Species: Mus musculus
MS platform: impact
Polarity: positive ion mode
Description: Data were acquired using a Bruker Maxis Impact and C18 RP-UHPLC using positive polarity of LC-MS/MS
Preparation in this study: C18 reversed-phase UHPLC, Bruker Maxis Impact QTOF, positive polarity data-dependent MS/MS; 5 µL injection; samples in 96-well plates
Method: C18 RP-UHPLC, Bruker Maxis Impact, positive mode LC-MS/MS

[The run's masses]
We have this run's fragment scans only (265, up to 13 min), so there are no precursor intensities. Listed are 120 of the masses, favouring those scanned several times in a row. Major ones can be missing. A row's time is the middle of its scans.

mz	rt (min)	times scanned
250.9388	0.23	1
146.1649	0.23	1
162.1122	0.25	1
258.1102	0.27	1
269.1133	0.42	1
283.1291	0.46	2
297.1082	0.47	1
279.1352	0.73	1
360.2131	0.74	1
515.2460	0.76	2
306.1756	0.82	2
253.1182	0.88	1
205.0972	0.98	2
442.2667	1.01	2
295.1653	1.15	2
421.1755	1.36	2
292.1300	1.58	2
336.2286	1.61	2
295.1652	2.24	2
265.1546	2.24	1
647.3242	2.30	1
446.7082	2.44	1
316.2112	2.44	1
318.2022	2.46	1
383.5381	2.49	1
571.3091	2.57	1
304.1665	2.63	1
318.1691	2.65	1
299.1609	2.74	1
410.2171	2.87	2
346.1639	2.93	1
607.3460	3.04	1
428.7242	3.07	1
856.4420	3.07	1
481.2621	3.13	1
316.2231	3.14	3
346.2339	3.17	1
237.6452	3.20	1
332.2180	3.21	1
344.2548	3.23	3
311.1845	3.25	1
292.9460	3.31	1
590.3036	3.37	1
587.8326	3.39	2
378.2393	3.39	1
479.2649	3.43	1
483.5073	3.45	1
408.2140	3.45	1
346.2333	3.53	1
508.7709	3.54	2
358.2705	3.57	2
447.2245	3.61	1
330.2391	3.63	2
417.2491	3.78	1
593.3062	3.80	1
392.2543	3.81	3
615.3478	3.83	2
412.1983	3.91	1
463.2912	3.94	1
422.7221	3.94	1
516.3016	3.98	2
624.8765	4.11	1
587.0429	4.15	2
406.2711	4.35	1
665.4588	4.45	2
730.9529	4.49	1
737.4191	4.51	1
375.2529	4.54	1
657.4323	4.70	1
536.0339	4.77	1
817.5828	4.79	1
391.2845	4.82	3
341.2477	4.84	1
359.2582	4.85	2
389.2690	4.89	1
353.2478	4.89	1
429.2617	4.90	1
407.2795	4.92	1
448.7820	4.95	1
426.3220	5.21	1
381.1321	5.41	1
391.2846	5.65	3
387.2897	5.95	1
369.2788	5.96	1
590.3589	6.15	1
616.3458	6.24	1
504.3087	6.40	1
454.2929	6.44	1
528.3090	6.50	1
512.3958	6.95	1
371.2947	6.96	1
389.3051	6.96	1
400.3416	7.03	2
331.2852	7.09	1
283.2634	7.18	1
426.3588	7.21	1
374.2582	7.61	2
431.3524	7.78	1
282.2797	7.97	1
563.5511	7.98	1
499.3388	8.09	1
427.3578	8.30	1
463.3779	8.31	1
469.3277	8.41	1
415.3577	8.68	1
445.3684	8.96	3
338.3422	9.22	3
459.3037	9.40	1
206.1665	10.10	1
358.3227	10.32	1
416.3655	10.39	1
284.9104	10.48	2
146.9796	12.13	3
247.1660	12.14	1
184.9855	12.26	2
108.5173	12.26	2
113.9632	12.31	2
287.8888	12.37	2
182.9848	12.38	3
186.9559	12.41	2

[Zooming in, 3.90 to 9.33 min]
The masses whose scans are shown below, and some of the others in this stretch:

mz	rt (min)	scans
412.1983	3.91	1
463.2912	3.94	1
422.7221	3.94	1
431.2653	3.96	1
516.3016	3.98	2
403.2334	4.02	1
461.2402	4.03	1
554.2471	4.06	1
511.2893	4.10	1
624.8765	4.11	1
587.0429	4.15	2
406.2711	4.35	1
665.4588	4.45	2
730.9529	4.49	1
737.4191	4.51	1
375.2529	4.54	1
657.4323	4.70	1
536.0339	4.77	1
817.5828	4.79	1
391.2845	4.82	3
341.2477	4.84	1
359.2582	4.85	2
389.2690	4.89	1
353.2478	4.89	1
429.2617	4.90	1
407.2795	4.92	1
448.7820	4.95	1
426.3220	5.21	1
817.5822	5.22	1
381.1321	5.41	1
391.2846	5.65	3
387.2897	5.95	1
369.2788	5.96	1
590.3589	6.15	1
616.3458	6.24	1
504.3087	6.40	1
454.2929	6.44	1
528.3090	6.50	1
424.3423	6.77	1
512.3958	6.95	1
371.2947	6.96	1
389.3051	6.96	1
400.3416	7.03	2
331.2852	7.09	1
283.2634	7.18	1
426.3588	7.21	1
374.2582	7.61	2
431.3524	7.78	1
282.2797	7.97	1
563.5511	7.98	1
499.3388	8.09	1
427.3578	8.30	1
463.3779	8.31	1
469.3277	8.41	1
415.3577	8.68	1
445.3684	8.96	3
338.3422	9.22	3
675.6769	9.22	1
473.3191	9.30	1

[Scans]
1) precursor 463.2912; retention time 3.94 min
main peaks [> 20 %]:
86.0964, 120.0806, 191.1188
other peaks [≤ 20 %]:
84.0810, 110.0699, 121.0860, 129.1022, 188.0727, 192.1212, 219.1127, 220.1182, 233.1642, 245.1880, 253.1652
Likely formula C24H38N4O5 ([M+H]+, ion C24H39N4O5+). Class: Polypeptides.
Structure candidates for C24H38N4O5 [M+H]+, most likely first: 0.14 CC(C)CC(NC(=O)C(CC(C)C)NC(=O)C(Cc1ccccc1)NC(=O)C(C)N)C(=O)O (in silico) | 0.04 CCC(C)C(NC(=O)C(CC(C)C)NC(=O)C(Cc1ccccc1)NC(=O)C(C)N)C(=O)O (in silico) | 0.82 something else
Assigned peaks: 84.0810 C5H10N+ | 86.0964 C5H12N+ | 120.0806 C8H10N+ | 129.1022 C6H13N2O+ | 219.1127 C12H15N2O2+ | 233.1642 C14H21N2O+ | 245.1880 C15H23N3+• | 253.1652 C12H21N4O2+

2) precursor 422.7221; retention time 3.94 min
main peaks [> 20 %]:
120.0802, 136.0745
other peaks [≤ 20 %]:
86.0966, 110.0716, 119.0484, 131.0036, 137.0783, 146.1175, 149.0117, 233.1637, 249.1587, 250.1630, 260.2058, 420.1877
Low-mass fragments fit 146.1175 C7H16NO2+, 120.0802 C8H10N+, 86.0966 C5H12N+. Commonly read as 120.0802 (phenylalanine immonium), 86.0966 (leucine or isoleucine immonium), though other structures fit. Formula: undetermined. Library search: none.

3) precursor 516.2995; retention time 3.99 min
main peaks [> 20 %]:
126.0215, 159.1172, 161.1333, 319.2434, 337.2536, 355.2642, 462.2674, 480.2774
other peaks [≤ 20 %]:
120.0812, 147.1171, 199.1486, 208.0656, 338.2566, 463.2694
Likely formula C26H45NO7S ([M+H]+, ion C26H46NO7S+). Class: Steroids and steroid derivatives.
Assigned peaks: 120.0812 C8H10N+ | 126.0215 C2H8NO3S+ | 147.1171 C11H15+ | 159.1172 C12H15+ | 199.1486 C15H19+ | 319.2434 C21H35S+ | 462.2674 C26H40NO4S+ loss of 3 H2O | 480.2774 C26H42NO5S+ loss of 2 H2O

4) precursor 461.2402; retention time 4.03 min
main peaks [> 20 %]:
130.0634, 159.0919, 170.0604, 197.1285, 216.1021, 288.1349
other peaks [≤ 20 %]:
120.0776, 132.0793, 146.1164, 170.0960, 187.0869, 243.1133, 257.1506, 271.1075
Low-mass fragments fit 170.0960 C12H12N+, 159.0919 C10H11N2+. Commonly read as 159.0919 (tryptophan immonium), though other structures fit. Formula: undetermined. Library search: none.

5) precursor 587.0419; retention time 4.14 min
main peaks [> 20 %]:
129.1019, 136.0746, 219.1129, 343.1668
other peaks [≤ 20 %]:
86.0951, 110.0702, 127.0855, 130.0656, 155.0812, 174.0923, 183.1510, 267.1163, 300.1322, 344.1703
Low-mass fragments fit 155.0812 C7H11N2O2+, 129.1019 C6H13N2O+. Formula: undetermined. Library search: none.

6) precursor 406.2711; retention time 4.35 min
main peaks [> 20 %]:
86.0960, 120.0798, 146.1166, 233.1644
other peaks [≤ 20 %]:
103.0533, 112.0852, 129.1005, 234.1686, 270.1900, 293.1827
Likely formula C22H35N3O4 ([M+H]+, ion C22H36N3O4+). Class: Polypeptides.
Assigned peaks: 86.0960 C5H12N+ | 103.0533 C8H7+ | 120.0798 C8H10N+ | 146.1166 C7H16NO2+ | 233.1644 C14H21N2O+

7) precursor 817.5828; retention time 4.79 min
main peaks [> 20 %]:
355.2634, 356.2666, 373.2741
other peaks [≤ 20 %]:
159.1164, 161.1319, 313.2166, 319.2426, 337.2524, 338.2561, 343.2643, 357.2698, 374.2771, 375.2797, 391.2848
Ion formula C48H81O10+; adduct and structure open. Class: Steroids and steroid derivatives.
Assigned peaks: 159.1164 C12H15+ | 337.2524 C24H33O+ | 355.2634 C24H35O2+ | 373.2741 C24H37O3+

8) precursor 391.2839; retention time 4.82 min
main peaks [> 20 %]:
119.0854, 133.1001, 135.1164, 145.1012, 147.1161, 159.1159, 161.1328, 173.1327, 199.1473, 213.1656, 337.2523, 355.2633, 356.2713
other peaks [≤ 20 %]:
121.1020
Likely formula C24H38O4 ([M+H]+, ion C24H39O4+). Class: Steroids and steroid derivatives.
Structure candidates, most likely first: 0.16 CC(CCC(=O)O)C1CCC2C3CC(=O)C4CC(O)CCC4(C)C3CCC12C as [M+H]+ | 0.06 3beta,7beta-Dihydroxychol-5-en-24-oic Acid, CC(CCC(=O)O)C1CCC2C3C(O)C=C4CC(O)CCC4(C)C3CCC12C as [M+H]+ | 0.04 Muricholic acid, CC(CCC(=O)O)C1CCC2C3C(O)C(O)C4CC(O)CCC4(C)C3CCC12C as [M+H-H2O]+ | 0.04 12alpha-hydroxy-3-oxo-5beta-cholan-24-oate, CC(CCC(=O)O)C1CCC2C3CCC4CC(=O)CCC4(C)C3CC(O)C12C as [M+H]+ | 0.70 something else
Assigned peaks: 119.0854 C9H11+ | 133.1001 C10H13+ | 135.1164 C10H15+ | 145.1012 C11H13+ | 147.1161 C11H15+ | 159.1159 C12H15+ | 161.1328 C12H17+ | 173.1327 C13H17+ | 199.1473 C15H19+ | 337.2523 C24H33O+ loss of 3 H2O | 355.2633 C24H35O2+ loss of 2 H2O | 356.2713 C24H36O2+•

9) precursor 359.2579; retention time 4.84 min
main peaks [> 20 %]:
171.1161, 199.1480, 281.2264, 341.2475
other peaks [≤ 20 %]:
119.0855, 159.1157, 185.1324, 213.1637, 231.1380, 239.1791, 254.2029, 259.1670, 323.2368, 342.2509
Level 2: C23H38O5 | [M+H-2H2O]+ | CC(CC(=O)O)C1CCC2C3C(O)CC4CC(O)CCC4(C)C3CC(O)C12C.
Assigned peaks: 119.0855 C9H11+ | 159.1157 C12H15+ | 171.1161 C13H15+ | 185.1324 C14H17+ | 199.1480 C15H19+ | 213.1637 C16H21+ | 231.1380 C15H19O2+ | 239.1791 C18H23+ | 254.2029 C19H26+• | 281.2264 C21H29+ loss of C2H6O3 | 323.2368 C23H31O+ loss of 2 H2O | 341.2475 C23H33O2+ loss of H2O

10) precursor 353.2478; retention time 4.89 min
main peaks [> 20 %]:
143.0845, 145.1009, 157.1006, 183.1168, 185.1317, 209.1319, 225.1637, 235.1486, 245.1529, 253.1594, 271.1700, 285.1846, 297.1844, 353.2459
Ion formula C24H33O2+; adduct and structure open. Class: Steroids and steroid derivatives. May be an in-source fragment.
Assigned peaks: 143.0845 C11H11+ | 145.1009 C11H13+ | 157.1006 C12H13+ | 183.1168 C14H15+ | 185.1317 C14H17+ | 209.1319 C16H17+ | 225.1637 C17H21+ | 245.1529 C16H21O2+ | 285.1846 C19H25O2+ loss of C5H8 | 297.1844 C20H25O2+ loss of C4H8 | 353.2459 C24H33O2+ precursor

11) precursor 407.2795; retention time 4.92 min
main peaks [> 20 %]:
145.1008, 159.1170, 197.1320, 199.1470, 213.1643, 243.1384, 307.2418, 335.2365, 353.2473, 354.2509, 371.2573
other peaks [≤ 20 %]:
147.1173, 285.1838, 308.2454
[M+H]+, C24H38O5, CC(CCC(=O)O)C1CCC2C3C(O)CC4CC(O)CCC4(C)C3CC(=O)C12C, 3-alpha-7-beta-12-keto [level 2] A positional isomer or stereoisomer could give the same spectrum. Class: Steroids and steroid derivatives.
Assigned peaks: 145.1008 C11H13+ | 147.1173 C11H15+ | 159.1170 C12H15+ | 197.1320 C15H17+ | 199.1470 C15H19+ | 213.1643 C16H21+ | 307.2418 C23H31+ | 335.2365 C24H31O+ | 353.2473 C24H33O2+ loss of 3 H2O | 371.2573 C24H35O3+ loss of 2 H2O

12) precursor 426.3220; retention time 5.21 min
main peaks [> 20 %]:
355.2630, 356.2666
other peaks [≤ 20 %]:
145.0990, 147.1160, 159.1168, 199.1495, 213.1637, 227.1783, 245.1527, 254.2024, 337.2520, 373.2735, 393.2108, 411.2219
[M+NH4]+ of C24H40O5: cholic acid, CC(CCC(=O)O)C1CCC2C3C(O)CC4CC(O)CCC4(C)C3CC(O)C12C, or an isomer much like it. Class: Steroids and steroid derivatives.
Structure candidates for C24H40O5 [M+NH4]+, most likely first: 0.45 cholic acid, CC(CCC(=O)O)C1CCC2C3C(O)CC4CC(O)CCC4(C)C3CC(O)C12C | 0.10 Muricholic acid, CC(CCC(=O)O)C1CCC2C3C(O)C(O)C4CC(O)CCC4(C)C3CCC12C | 0.07 CC(CCC(=O)O)C1C(O)CC2C3C(O)CC4CCCCC4(C)C3CC(O)C21C | 0.05 CC(CCC(=O)O)C1CC(O)C2C3CCC4CC(O)CCC4(C)C3C(O)CC12C | 0.04 1,3,12-Trihydroxycholan-24-oic acid, CC(CCC(=O)O)C1CCC2C3CCC4CC(O)CC(O)C4(C)C3CC(O)C12C | 0.29 something else
Assigned peaks: 147.1160 C11H15+ | 159.1168 C12H15+ | 213.1637 C16H21+ | 227.1783 C17H23+ | 337.2520 C24H33O+ | 355.2630 C24H35O2+ | 373.2735 C24H37O3+ loss of 2 H2O + NH3

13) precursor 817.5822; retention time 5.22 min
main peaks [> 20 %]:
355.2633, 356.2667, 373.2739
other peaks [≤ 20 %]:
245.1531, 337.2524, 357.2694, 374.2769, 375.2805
Appears at about the same time as scan 12, and the two masses fit one molecule, C24H40O5, as [M+NH4]+ there and [2M+H]+ here. That would make the ion C48H81O10+.
Assigned peaks: 337.2524 C24H33O+ | 355.2633 C24H35O2+ | 373.2739 C24H37O3+

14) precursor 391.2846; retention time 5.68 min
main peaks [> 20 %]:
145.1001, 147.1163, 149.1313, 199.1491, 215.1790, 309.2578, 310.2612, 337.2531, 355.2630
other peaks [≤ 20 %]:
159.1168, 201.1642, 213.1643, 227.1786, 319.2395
Putatively 12-Ketolithocholic acid (C24H38O4, [M+H]+): C12(C)C(=O)CC3C(CCC4CC(O)CCC43C)C1CCC2C(C)CCC(=O)O. Compound class: Lipids and lipid-like molecules > Steroids and steroid derivatives.
Assigned peaks: 145.1001 C11H13+ | 147.1163 C11H15+ | 149.1313 C11H17+ | 159.1168 C12H15+ | 201.1642 C15H21+ | 213.1643 C16H21+ | 215.1790 C16H23+ | 227.1786 C17H23+ | 309.2578 C23H33+ | 337.2531 C24H33O+ loss of 3 H2O | 355.2630 C24H35O2+ loss of 2 H2O

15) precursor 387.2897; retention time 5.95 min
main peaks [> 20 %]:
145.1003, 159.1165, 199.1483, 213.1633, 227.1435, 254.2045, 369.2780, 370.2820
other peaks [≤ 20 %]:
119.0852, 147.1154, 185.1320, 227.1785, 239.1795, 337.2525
C25H42O5, seen as [M+H-2H2O]+; assigned to Cholic Acid, Methyl Ester, COC(=O)CCC(C)C1CCC2C3C(O)CC4CC(O)CCC4(C)C3CC(O)C12C. Class: Steroids and steroid derivatives.
Structure candidates for C25H42O5 [M+H-2H2O]+, most likely first: 0.93 Cholic Acid, Methyl Ester, COC(=O)CCC(C)C1CCC2C3C(O)CC4CC(O)CCC4(C)C3CC(O)C12C | 0.07 something else
Assigned peaks: 119.0852 C9H11+ | 145.1003 C11H13+ | 159.1165 C12H15+ | 185.1320 C14H17+ | 199.1483 C15H19+ | 213.1633 C16H21+ | 227.1435 C16H19O+ | 227.1785 C17H23+ | 239.1795 C18H23+ | 337.2525 C24H33O+ | 369.2780 C25H37O2+ loss of H2O

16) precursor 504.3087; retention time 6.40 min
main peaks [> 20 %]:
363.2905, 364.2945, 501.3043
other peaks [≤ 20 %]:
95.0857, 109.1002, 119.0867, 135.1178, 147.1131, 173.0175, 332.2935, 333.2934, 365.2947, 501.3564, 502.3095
Lipid: LPE 20:3 (C25H46NO7P, [M+H]+). The chain is known only by its carbons and double bonds.
Assigned peaks: 95.0857 C7H11+ | 109.1002 C8H13+ | 332.2935 C22H38NO+

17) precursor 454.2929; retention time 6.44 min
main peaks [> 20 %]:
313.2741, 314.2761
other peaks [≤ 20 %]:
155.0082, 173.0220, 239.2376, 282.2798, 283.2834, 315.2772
lysophosphatidylethanolamine; LPE 16:0; C21H44NO7P; [M+H]+. The spectrum gives chain length, not branching or attachment site.
Assigned peaks: 313.2741 C19H37O3+

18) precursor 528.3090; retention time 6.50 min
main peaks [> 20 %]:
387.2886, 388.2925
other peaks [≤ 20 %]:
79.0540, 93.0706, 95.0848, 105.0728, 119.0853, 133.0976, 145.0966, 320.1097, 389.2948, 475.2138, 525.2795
LPE 22:5, C27H46NO7P, [M+H]+; lysophosphatidylethanolamine by its class-specific fragments. Double-bond position and branching are not determined.
Assigned peaks: 79.0540 C6H7+ | 93.0706 C7H9+ | 95.0848 C7H11+ | 119.0853 C9H11+ | 387.2886 C25H39O3+

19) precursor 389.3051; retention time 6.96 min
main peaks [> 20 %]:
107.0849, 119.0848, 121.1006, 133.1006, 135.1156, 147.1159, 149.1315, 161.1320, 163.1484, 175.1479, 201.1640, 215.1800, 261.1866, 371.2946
Ion formula C25H41O3+; adduct and structure open. Class: Steroids and steroid derivatives.
Structure candidates for C25H42O4 [M+H-H2O]+, most likely first: 0.23 Methyl Deoxycholate, COC(=O)CCC(C)C1CCC2C3CCC4CC(O)CCC4(C)C3CC(O)C12C | 0.03 COC1CCC2(C)C(CCC3C2CC(O)C2(C)C(C(C)CCC(=O)O)CCC32)C1 | 0.74 something else
Assigned peaks: 107.0849 C8H11+ | 119.0848 C9H11+ | 121.1006 C9H13+ | 133.1006 C10H13+ | 135.1156 C10H15+ | 147.1159 C11H15+ | 149.1315 C11H17+ | 161.1320 C12H17+ | 163.1484 C12H19+ | 175.1479 C13H19+ | 201.1640 C15H21+ | 371.2946 C25H39O2+ loss of H2O

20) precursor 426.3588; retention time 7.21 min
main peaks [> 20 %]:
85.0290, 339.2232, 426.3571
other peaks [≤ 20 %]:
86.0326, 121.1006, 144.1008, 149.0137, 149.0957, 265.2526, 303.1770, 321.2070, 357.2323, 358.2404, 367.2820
Fragments are those of a acylcarnitine. Mass fits CAR 18:1, C25H47NO4, as [M+H]+.
Assigned peaks: 85.0290 C4H5O2+ | 121.1006 C9H13+ | 144.1008 C7H14NO2+ | 149.0957 C10H13O+ | 265.2526 C18H33O+ | 367.2820 C22H39O4+ loss of C3H9N | 426.3571 C25H48NO4+ precursor

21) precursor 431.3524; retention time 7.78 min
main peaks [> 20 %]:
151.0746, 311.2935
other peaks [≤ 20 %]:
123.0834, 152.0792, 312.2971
Ion formula C28H47O3+; adduct and structure open.
Structure candidates for C28H46O3 [M+H]+, most likely first: 0.07 Cc1c(O)cc2c(c1C)OC(C)(CCCC(C)CCCC(C)CCCC(C)C)CC2=O | 0.05 CC(=CCC1=C(O)C(C)=C(C)C(=O)C1=O)CCCC(C)CCCC(C)CCCC(C)C | 0.03 Cc1c(O)cc2c(c1C)OC(C)(CCCC(C)CCCC(C)CCC1OC1(C)C)CC2 (in silico) | 0.03 Cc1c(O)cc2c(c1C)OC(C)(CCCC(C)CCCC(C)CCCC(C)C=O)CC2 (in silico) | 0.82 something else
Assigned peaks: 151.0746 C9H11O2+ | 311.2935 C20H39O2+

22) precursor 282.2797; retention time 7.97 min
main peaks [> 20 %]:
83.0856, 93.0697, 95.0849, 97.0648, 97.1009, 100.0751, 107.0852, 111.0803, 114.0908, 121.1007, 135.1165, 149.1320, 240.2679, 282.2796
Ion formula C18H36NO+; adduct and structure open. Class: Fatty Acyls. May be an in-source fragment.
Assigned peaks: 83.0856 C6H11+ | 93.0697 C7H9+ | 95.0849 C7H11+ | 97.0648 C6H9O+ | 97.1009 C7H13+ | 100.0751 C5H10NO+ | 107.0852 C8H11+ | 111.0803 C7H11O+ | 114.0908 C6H12NO+ | 121.1007 C9H13+ | 135.1165 C10H15+ | 149.1320 C11H17+ | 240.2679 C16H34N+ loss of C2H2O | 282.2796 C18H36NO+ precursor

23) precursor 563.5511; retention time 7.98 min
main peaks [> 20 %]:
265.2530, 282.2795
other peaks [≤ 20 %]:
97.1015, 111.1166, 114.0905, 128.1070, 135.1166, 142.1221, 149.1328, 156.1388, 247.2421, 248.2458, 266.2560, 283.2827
Ion formula C36H71N2O2+; adduct and structure open. Class: Fatty Acyls.
Assigned peaks: 97.1015 C7H13+ | 111.1166 C8H15+ | 114.0905 C6H12NO+ | 128.1070 C7H14NO+ | 135.1166 C10H15+ | 142.1221 C8H16NO+ | 149.1328 C11H17+ | 156.1388 C9H18NO+ | 247.2421 C18H31+ | 265.2530 C18H33O+ | 282.2795 C18H36NO+

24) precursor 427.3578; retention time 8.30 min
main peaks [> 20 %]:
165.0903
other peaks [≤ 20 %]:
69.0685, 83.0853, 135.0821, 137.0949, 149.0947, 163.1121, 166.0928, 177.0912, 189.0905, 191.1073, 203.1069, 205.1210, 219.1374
Ion formula C29H47O2+; adduct and structure open. Class: Prenol lipids.
Structure candidates for C29H46O2 [M+H]+, most likely first: 0.48 CC(C)=CCCC(C)=CCCC(C)CCCC1(C)CCc2c(C)c(O)c(C)c(C)c2O1 | 0.52 something else
Assigned peaks: 83.0853 C6H11+ | 137.0949 C9H13O+ | 163.1121 C11H15O+ | 165.0903 C10H13O2+ | 177.0912 C11H13O2+ | 189.0905 C12H13O2+ | 203.1069 C13H15O2+ | 205.1210 C13H17O2+

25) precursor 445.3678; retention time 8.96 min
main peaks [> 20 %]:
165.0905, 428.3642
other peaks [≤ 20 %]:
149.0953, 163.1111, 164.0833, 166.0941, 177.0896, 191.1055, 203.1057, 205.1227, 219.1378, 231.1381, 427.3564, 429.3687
Ion formula C29H49O3+; adduct and structure open. Class: Prenol lipids.
Assigned peaks: 149.0953 C10H13O+ | 163.1111 C11H15O+ | 164.0833 C10H12O2+• | 165.0905 C10H13O2+ | 191.1055 C12H15O2+ | 203.1057 C13H15O2+ | 205.1227 C13H17O2+ | 219.1378 C14H19O2+ | 231.1381 C15H19O2+ | 427.3564 C29H47O2+ loss of H2O | 428.3642 C29H48O2+•

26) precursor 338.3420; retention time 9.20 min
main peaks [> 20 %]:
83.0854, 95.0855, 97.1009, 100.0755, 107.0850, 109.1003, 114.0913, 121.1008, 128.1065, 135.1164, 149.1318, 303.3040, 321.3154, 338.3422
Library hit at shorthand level: FA 22:1 amide | C22H43NO | [M+H]+. Double-bond position and branching are not determined. Class: fatty acid amide.
Assigned peaks: 83.0854 C6H11+ | 95.0855 C7H11+ | 97.1009 C7H13+ | 100.0755 C5H10NO+ | 107.0850 C8H11+ | 109.1003 C8H13+ | 114.0913 C6H12NO+ | 121.1008 C9H13+ | 128.1065 C7H14NO+ | 135.1164 C10H15+ | 149.1318 C11H17+ | 303.3040 C22H39+ loss of H2O + NH3 | 321.3154 C22H41O+ loss of NH3 | 338.3422 C22H44NO+ precursor

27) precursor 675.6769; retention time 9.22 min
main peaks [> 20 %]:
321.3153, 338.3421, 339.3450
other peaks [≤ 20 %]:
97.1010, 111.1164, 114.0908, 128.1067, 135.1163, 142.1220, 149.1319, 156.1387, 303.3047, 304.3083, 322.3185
Elutes with scan 26, and the two masses fit one molecule, C22H43NO, as [M+H]+ there and [2M+H]+ here. That would make the ion C44H87N2O2+.
Assigned peaks: 135.1163 C10H15+ | 149.1319 C11H17+ | 303.3047 C22H39+ | 321.3153 C22H41O+ | 338.3421 C22H44NO+

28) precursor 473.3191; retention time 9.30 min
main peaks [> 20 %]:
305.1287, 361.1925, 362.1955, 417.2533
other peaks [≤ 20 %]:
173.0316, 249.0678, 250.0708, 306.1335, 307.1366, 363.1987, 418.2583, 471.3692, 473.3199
Likely formula C29H45O3P ([M+H]+, ion C29H46O3P+). Class: Benzene and substituted derivatives.
Structure candidates for C29H45O3P [M+H]+, most likely first: 0.25 CC(C)(C)c1ccc(OP(C)(=O)Oc2ccc(C(C)(C)C)cc2C(C)(C)C)c(C(C)(C)C)c1 | 0.14 bis(2,4-ditert-butylphenyl) methyl phosphite, COP(Oc1ccc(C(C)(C)C)cc1C(C)(C)C)Oc1ccc(C(C)(C)C)cc1C(C)(C)C | 0.11 Cc1cc(C(C)(C)C)c(OP(O)Oc2ccc(C(C)(C)C)cc2C(C)(C)C)c(C(C)(C)C)c1 | 0.50 something else
Assigned peaks: 249.0678 C13H14O3P+ | 305.1287 C17H22O3P+ | 361.1925 C21H30O3P+ | 417.2533 C25H38O3P+ loss of C4H8 | 473.3199 C29H46O3P+ precursor

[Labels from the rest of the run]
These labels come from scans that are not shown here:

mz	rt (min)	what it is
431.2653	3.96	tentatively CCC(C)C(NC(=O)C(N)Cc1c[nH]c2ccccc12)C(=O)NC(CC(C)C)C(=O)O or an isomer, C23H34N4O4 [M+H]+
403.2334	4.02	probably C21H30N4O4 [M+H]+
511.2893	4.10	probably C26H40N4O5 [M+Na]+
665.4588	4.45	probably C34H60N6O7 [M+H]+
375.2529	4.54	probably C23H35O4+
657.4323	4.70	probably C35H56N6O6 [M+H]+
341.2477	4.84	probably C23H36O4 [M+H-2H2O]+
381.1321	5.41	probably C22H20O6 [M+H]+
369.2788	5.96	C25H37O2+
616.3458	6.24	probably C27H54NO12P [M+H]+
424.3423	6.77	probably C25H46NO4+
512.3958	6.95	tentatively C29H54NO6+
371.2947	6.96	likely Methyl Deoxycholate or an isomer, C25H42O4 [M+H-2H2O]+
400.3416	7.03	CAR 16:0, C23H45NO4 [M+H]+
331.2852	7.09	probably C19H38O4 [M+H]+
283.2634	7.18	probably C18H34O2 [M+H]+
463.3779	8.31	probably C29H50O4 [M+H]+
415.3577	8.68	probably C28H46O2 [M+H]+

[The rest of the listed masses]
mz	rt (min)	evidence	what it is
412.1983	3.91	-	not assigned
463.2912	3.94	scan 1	probably C24H38N4O5 [M+H]+
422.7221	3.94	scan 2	not assigned
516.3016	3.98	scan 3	probably C26H45NO7S [M+H]+
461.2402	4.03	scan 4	not assigned
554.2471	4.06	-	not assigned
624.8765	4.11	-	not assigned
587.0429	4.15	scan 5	not assigned
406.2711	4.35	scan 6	probably C22H35N3O4 [M+H]+
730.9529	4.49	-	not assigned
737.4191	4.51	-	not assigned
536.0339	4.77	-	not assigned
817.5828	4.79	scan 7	C48H81O10+
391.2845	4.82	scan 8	probably C24H38O4 [M+H]+
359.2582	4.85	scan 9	putatively CC(CC(=O)O)C1CCC2C3C(O)CC4CC(O)CCC4(C)C3CC(O)C12C, C23H38O5 [M+H-2H2O]+
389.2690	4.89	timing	probably [M+H-H2O]+ of the molecule that gives 407.2795 (putatively 3-alpha-7-beta-12-keto)
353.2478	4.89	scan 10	C24H33O2+
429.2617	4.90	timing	probably [M+Na]+ of the molecule that gives 407.2795 (putatively 3-alpha-7-beta-12-keto)
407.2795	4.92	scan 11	putatively 3-alpha-7-beta-12-keto, C24H38O5 [M+H]+
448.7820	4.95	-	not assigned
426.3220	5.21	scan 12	cholic acid or an isomer, C24H40O5 [M+NH4]+
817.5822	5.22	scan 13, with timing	probably [2M+H]+ of the molecule that gives 426.3220 (cholic acid or an isomer)
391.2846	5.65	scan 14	putatively 12-Ketolithocholic acid, C24H38O4 [M+H]+
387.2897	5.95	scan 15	Cholic Acid, Methyl Ester, C25H42O5 [M+H-2H2O]+
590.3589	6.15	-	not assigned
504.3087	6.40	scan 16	LPE 20:3, C25H46NO7P [M+H]+
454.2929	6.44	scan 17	LPE 16:0, C21H44NO7P [M+H]+
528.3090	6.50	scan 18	LPE 22:5, C27H46NO7P [M+H]+
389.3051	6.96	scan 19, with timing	probably [M+H-H2O]+ of the molecule that gives 371.2947 (likely Methyl Deoxycholate or an isomer)
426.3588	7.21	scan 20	CAR 18:1, C25H47NO4 [M+H]+
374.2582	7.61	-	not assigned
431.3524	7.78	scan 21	C28H47O3+
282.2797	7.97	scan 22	C18H36NO+
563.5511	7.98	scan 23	C36H71N2O2+
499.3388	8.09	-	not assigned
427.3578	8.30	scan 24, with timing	probably [M+H-2H2O]+ of the molecule that gives 463.3779 (C29H50O4)
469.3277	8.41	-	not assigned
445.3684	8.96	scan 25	C29H49O3+
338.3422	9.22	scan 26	putatively FA 22:1 amide, C22H43NO [M+H]+, usually a lab contaminant
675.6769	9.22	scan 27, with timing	probably [2M+H]+ of the molecule that gives 338.3422 (putatively FA 22:1 amide), usually a lab contaminant
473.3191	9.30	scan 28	probably C29H45O3P [M+H]+

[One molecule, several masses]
- At 4.92 min, 3 masses probably come from one molecule, putatively 3-alpha-7-beta-12-keto (C24H38O5): 407.2795 [M+H]+, 429.2617 [M+Na]+ and 389.2690 [M+H-H2O]+.
- At 5.21 min, 2 masses probably come from one molecule, cholic acid or an isomer (C24H40O5): 426.3220 [M+NH4]+ and 817.5822 [2M+H]+.
- At 6.96 min, 2 masses probably come from one molecule, likely Methyl Deoxycholate or an isomer (C25H42O4): 371.2947 [M+H-2H2O]+ and 389.3051 [M+H-H2O]+.
- At 8.31 min, 2 masses probably come from one molecule, C29H50O4: 463.3779 [M+H]+ and 427.3578 [M+H-2H2O]+.
- At 9.22 min, 2 masses probably come from one molecule, putatively FA 22:1 amide (C22H43NO), usually a lab contaminant: 338.3422 [M+H]+ and 675.6769 [2M+H]+.